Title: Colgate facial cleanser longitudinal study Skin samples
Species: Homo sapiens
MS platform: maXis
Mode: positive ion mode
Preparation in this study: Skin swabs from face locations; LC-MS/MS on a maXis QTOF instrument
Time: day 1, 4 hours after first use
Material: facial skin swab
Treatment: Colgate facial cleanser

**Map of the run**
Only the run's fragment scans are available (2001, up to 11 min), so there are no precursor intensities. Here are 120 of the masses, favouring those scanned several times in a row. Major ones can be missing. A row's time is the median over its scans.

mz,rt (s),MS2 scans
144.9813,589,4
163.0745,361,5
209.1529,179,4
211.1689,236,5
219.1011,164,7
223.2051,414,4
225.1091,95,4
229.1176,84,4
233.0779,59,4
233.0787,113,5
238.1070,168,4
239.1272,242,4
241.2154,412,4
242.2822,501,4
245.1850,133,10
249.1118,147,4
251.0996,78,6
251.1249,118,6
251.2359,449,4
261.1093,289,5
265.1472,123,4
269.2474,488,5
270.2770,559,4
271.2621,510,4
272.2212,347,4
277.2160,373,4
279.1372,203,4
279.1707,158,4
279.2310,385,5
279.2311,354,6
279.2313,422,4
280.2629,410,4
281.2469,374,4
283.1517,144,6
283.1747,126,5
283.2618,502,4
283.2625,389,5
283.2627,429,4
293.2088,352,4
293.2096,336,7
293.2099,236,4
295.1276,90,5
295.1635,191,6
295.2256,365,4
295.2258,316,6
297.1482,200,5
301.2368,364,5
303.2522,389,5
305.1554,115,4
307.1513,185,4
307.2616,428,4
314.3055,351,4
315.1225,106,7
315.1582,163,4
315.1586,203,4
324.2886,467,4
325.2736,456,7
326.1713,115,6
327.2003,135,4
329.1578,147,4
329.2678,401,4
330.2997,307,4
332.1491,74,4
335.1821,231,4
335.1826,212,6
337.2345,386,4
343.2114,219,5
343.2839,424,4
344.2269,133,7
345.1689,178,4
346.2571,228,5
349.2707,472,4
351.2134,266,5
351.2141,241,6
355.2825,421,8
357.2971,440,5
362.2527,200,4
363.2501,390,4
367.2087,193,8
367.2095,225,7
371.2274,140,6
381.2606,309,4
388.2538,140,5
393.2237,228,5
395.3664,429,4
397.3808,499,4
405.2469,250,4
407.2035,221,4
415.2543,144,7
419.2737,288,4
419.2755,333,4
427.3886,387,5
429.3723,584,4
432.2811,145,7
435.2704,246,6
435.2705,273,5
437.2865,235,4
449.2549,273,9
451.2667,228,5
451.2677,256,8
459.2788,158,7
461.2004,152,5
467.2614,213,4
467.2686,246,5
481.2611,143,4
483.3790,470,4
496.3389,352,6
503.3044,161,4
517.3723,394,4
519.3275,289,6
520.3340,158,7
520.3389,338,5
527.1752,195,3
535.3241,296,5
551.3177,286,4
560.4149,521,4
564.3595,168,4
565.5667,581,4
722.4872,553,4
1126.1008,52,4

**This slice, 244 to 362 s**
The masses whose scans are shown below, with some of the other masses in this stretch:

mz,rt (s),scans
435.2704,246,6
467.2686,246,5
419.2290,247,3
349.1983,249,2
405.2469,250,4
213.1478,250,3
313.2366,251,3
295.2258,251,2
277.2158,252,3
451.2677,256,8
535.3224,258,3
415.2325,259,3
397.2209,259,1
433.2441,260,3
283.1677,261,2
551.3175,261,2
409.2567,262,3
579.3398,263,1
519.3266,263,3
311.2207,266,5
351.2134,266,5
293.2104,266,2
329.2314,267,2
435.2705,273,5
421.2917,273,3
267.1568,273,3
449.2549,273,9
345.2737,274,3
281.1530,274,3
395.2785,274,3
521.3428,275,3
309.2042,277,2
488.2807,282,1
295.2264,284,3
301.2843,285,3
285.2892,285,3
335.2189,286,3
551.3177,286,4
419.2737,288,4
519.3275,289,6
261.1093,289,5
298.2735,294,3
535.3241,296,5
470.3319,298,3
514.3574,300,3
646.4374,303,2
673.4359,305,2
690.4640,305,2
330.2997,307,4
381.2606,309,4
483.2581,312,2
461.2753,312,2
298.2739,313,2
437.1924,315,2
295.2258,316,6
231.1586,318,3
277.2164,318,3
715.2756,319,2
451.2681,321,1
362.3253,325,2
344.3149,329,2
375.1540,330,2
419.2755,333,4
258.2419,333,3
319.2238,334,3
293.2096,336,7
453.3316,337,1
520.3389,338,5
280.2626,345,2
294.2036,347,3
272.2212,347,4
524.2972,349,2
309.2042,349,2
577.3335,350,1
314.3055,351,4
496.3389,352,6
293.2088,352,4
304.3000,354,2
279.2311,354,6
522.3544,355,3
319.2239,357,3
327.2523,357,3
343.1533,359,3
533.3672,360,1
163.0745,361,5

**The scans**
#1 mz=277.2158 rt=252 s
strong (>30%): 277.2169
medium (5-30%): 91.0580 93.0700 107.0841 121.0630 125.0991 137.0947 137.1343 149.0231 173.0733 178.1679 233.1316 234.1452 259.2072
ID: The ion is C18H29O2+.

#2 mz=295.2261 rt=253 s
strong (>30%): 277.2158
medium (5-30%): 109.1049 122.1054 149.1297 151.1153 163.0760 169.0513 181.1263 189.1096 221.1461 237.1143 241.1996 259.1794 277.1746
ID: The ion is C18H31O3+. Some main peaks are unassigned, so the spectrum may be mixed.

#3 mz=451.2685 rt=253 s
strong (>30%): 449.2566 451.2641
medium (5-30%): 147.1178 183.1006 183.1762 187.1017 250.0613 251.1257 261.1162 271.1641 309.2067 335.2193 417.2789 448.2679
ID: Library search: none. No formula scored well. Mass differences fit H2S to 417.2789. Low-mass fragments fit 147.1178 C11H15+.

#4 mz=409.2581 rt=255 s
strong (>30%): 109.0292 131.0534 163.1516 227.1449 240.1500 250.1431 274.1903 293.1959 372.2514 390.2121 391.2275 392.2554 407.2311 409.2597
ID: Ion formula probably C23H37O6+. A better scan would help confirm this. Some main peaks are unassigned, so the spectrum may be mixed.

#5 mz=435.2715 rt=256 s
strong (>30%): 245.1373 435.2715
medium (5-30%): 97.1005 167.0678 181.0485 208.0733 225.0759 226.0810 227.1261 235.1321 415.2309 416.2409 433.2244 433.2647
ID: Ion formula probably C25H39O6+. A better scan would help confirm this.

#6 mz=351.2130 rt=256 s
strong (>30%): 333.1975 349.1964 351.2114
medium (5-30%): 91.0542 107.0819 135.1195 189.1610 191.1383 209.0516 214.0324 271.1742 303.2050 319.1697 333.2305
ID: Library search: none. No formula scored well. Mass differences fit C6H10O5 to 189.1610. Low-mass fragments fit 91.0542 C7H7+.

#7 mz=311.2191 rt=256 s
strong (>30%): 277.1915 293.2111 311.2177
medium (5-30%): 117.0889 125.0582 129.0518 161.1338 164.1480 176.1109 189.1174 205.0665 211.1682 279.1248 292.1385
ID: Ion formula probably C18H31O4+. A better scan would help confirm this. Some main peaks are unassigned, so the spectrum may be mixed.

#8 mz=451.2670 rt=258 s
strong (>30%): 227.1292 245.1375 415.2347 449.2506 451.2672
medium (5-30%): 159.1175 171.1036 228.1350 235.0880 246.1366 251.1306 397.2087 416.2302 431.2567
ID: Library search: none. No formula scored well. Mass differences fit H2O + NH3 to 416.2302. Low-mass fragments fit 159.1175 C12H15+.

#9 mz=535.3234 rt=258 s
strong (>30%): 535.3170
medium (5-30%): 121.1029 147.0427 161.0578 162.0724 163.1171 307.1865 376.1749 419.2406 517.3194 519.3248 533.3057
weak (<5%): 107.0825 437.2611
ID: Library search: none. No formula scored well.

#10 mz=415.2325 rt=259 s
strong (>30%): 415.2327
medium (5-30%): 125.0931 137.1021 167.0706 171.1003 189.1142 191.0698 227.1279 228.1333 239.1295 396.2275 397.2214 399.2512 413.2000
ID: Ion formula probably C21H35O8+. Possibly formed in the source.

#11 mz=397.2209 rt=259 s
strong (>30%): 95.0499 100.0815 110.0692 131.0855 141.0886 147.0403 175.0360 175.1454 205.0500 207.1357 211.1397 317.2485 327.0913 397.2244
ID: Ion formula probably C21H33O7+. Possibly formed in the source. Some main peaks are unassigned, so the spectrum may be mixed.

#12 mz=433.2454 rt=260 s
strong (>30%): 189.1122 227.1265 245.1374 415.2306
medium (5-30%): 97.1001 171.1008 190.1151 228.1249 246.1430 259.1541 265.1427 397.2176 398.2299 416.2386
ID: Ion formula probably C21H37O9+.
Peak assignments:
97.1001 C7H13+
171.1008 C9H15O3+
189.1122 C9H17O4+
227.1265 C12H19O4+
245.1374 C12H21O5+ (C9H16O4 lost)
259.1541 C13H23O5+ (C8H14O4 lost)
415.2306 C21H35O8+ (H2O lost)

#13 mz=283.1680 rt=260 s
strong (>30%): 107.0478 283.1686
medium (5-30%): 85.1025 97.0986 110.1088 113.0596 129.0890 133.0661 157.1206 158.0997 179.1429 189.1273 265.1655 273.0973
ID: Ion C19H23O2+, likely [M+H]+ of C19H22O2; structure open. Confidence 0.77.
Peak assignments:
107.0478 C7H7O+ (C12H16O lost)
113.0596 C6H9O2+ (C13H14 lost)
179.1429 C12H19O+ (C7H4O lost)
189.1273 C13H17O+ (C6H6O lost)
283.1686 C19H23O2+ precursor

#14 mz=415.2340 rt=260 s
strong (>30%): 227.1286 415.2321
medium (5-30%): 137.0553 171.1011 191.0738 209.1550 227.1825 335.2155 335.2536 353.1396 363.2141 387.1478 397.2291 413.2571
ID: Ion formula probably C21H35O8+. Another ion of the same compound would help confirm this.

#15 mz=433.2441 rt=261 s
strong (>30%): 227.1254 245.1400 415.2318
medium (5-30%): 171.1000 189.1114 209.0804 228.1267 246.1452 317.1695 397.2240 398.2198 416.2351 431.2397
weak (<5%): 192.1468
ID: Ion formula probably C21H37O9+.
Peak assignments:
171.1000 C9H15O3+
189.1114 C9H17O4+
209.0804 C11H13O4+
245.1400 C12H21O5+ (C9H16O4 lost)
397.2240 C21H33O7+ (2 H2O lost)
415.2318 C21H35O8+ (H2O lost)

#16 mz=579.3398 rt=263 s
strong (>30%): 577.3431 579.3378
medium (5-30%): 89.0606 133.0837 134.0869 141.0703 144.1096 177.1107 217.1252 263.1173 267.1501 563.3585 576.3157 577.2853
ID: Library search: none. No formula scored well. Low-mass fragments fit 141.0703 C11H9+, 89.0606 C4H9O2+.

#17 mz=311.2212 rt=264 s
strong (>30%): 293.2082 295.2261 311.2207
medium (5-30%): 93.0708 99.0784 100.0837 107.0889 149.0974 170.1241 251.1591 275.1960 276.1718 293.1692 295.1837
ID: Ion C18H31O4+, likely [M+H]+ of C18H30O4; structure open.

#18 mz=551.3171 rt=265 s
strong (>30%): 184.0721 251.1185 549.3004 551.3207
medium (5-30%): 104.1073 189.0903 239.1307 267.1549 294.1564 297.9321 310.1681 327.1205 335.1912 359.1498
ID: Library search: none. No formula scored well. Low-mass fragments fit 104.1073 C5H14NO+.

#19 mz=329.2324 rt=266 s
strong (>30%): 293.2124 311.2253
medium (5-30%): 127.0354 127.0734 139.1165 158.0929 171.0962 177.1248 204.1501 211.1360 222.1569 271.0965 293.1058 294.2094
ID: Ion formula probably C18H33O5+. Some main peaks are unassigned, so the spectrum may be mixed.

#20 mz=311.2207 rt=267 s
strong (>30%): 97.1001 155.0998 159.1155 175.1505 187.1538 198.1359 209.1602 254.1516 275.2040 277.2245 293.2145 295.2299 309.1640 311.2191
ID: Ion formula probably C18H31O4+. Some main peaks are unassigned, so the spectrum may be mixed.

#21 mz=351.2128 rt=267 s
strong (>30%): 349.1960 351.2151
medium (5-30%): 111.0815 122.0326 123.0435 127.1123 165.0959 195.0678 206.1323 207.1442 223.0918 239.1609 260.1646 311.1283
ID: Ion formula probably C20H31O5+. A better scan would help confirm this.

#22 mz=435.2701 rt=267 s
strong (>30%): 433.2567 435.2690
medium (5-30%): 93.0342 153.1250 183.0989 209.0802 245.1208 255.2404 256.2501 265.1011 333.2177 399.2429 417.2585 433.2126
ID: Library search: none. No formula scored well. Mass differences fit H2O to 417.2585. Low-mass fragments fit 93.0342 C6H5O+.

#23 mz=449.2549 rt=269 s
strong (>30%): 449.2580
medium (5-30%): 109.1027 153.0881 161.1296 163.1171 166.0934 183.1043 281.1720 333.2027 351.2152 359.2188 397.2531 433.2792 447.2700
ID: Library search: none. No formula scored well.

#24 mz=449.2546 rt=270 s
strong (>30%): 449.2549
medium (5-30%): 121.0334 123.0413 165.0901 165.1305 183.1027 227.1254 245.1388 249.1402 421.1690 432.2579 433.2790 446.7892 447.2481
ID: Ion formula probably C20H42NaO7S+. The call may need more than this one scan.

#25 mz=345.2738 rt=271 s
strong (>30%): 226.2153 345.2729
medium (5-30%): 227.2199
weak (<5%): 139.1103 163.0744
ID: [M+H]+ of C18H36N2O4; probably CCCCCCCCCCCC(=O)NCCN(CCO)CC(=O)O or a near isomer. Confidence 0.70. Class: Carboxylic acids and derivatives.
Peak assignments:
226.2153 C14H28NO+ (C4H9NO3 lost)
345.2729 C18H37N2O4+ precursor

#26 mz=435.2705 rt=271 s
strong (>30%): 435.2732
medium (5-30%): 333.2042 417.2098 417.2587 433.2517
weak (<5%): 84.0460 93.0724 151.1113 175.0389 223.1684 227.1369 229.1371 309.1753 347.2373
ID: Ion formula probably C25H39O6+. A better scan would help confirm this.

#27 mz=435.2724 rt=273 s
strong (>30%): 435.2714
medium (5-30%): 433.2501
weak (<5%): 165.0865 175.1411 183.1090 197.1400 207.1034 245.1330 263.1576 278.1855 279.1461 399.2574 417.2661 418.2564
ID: Ion formula probably C25H39O6+. A better scan would help confirm this.

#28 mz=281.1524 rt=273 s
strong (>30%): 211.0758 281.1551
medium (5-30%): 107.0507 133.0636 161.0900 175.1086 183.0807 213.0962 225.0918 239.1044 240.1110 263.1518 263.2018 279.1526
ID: Ion C19H21O2+, likely [M+H]+ of C19H20O2; structure open.

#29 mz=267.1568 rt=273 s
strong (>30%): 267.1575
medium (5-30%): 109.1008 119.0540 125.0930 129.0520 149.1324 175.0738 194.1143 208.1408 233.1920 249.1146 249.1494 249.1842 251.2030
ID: Ion formula probably C13H24NaO4+. A better scan would help confirm this.

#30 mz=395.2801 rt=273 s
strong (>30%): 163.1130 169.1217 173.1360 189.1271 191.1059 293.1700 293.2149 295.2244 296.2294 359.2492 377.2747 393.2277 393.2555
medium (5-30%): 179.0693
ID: Ion formula probably C23H39O5+. A better scan would help confirm this. Some main peaks are unassigned, so the spectrum may be mixed.

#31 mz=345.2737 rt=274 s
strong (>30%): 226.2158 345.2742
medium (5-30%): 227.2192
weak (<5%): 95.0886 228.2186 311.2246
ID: [M+H]+ of C18H36N2O4; probably CCCCCCCCCCCC(=O)NCCN(CCO)CC(=O)O or a near isomer. Confidence 0.70. Class: Carboxylic acids and derivatives.
Peak assignments:
226.2158 C14H28NO+ (C4H9NO3 lost)
345.2742 C18H37N2O4+ precursor

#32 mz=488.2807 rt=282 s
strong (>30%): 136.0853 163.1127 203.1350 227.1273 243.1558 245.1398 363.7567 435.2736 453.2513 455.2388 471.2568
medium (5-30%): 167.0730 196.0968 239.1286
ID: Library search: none. No formula scored well. Mass differences fit NH3 to 471.2568. Low-mass fragments fit 163.1127 C11H15O+.

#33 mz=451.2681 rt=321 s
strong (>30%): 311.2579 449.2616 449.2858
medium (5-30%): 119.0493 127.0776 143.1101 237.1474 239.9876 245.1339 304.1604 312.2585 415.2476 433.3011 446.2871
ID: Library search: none. No formula scored well. Mass differences fit 2 H2O to 415.2476.

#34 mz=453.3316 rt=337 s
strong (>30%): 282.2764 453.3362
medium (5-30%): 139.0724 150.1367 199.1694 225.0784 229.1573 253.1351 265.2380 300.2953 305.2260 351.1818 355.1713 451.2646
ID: Ion formula probably C30H45O3+. A better scan would help confirm this. Some main peaks are unassigned, so the spectrum may be mixed.

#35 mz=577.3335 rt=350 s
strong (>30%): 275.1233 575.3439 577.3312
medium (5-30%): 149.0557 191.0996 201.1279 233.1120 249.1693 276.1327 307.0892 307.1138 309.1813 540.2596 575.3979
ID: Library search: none. No formula scored well.

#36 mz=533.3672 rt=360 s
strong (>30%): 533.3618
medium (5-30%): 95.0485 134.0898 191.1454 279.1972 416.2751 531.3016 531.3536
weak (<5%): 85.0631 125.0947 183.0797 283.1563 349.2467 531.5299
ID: Ion formula probably C26H54NaO9+. Another ion of the same compound would help confirm this.

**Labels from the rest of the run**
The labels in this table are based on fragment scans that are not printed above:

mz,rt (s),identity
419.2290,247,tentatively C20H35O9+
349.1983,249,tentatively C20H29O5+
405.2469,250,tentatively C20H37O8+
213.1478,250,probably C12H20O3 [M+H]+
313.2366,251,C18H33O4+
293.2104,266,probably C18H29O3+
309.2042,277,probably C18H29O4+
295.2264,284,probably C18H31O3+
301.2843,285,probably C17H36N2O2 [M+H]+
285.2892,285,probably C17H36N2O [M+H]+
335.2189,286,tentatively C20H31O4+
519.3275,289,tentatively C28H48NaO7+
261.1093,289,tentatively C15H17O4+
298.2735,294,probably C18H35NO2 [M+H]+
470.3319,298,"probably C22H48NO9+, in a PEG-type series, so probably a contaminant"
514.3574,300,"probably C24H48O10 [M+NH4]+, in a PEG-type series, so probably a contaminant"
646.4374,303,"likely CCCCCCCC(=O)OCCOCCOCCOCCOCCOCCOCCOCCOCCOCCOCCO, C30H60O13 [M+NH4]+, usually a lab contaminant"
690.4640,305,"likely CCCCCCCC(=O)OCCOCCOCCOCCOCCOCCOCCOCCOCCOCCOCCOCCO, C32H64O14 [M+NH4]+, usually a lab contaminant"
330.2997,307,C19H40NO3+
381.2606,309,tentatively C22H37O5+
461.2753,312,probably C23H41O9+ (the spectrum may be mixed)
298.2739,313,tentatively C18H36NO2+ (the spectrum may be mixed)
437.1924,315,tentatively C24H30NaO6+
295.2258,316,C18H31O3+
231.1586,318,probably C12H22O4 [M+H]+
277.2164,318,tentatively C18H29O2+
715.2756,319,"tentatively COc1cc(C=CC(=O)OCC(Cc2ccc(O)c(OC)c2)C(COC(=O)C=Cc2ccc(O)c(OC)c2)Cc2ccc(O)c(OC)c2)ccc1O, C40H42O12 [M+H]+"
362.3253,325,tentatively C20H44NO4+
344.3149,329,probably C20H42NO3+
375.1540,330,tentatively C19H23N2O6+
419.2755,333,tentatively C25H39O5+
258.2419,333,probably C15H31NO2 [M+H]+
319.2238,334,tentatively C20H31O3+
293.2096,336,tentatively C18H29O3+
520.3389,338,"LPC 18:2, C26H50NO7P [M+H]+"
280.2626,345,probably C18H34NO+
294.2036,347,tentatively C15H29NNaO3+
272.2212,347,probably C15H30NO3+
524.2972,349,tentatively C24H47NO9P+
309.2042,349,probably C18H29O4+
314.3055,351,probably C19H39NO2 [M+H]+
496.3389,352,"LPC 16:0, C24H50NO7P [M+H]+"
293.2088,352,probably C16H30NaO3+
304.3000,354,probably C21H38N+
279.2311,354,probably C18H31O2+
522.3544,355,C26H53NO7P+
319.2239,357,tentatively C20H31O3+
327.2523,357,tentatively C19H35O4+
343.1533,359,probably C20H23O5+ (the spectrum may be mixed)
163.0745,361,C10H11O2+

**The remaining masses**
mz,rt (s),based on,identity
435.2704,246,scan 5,tentatively C25H39O6+
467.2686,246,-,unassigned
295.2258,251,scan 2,probably C18H31O3+ (the spectrum may be mixed)
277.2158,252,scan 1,probably C18H29O2+
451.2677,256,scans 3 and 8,unassigned
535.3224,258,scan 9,unassigned
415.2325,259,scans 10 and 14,tentatively C21H35O8+
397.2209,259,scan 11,tentatively C21H33O7+ (the spectrum may be mixed)
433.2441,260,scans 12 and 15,tentatively C21H37O9+
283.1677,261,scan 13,probably C19H22O2 [M+H]+
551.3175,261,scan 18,unassigned
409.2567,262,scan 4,tentatively C23H37O6+ (the spectrum may be mixed)
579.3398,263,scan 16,unassigned
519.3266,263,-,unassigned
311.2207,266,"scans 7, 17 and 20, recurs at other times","probably C18H30O4 [M+H]+ (perhaps background, or a peak's tail)"
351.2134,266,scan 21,tentatively C20H31O5+
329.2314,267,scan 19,tentatively C18H33O5+ (the spectrum may be mixed)
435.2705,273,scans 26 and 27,tentatively C25H39O6+
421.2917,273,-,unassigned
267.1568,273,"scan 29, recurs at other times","tentatively C13H24NaO4+ (perhaps background, or a peak's tail)"
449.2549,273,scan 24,tentatively C20H42NaO7S+
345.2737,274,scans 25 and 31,"likely CCCCCCCCCCCC(=O)NCCN(CCO)CC(=O)O or an isomer, C18H36N2O4 [M+H]+, usually a lab contaminant"
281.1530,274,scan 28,probably C19H20O2 [M+H]+
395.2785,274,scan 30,tentatively C23H39O5+ (the spectrum may be mixed)
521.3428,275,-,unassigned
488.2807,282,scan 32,unassigned
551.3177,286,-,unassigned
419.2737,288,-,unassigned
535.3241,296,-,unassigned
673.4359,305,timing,"probably [M+H]+ of the molecule that gives 690.4640 (C32H64O14), usually a lab contaminant"
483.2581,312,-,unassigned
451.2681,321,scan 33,unassigned
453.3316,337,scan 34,tentatively C30H45O3+ (the spectrum may be mixed)
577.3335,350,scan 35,unassigned
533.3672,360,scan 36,tentatively C26H54NaO9+

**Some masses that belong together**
- At 305 s, 2 masses probably come from one molecule, likely CCCCCCCC(=O)OCCOCCOCCOCCOCCOCCOCCOCCOCCOCCOCCOCCO (C32H64O14), usually a lab contaminant: 690.4640 [M+NH4]+ and 673.4359 [M+H]+.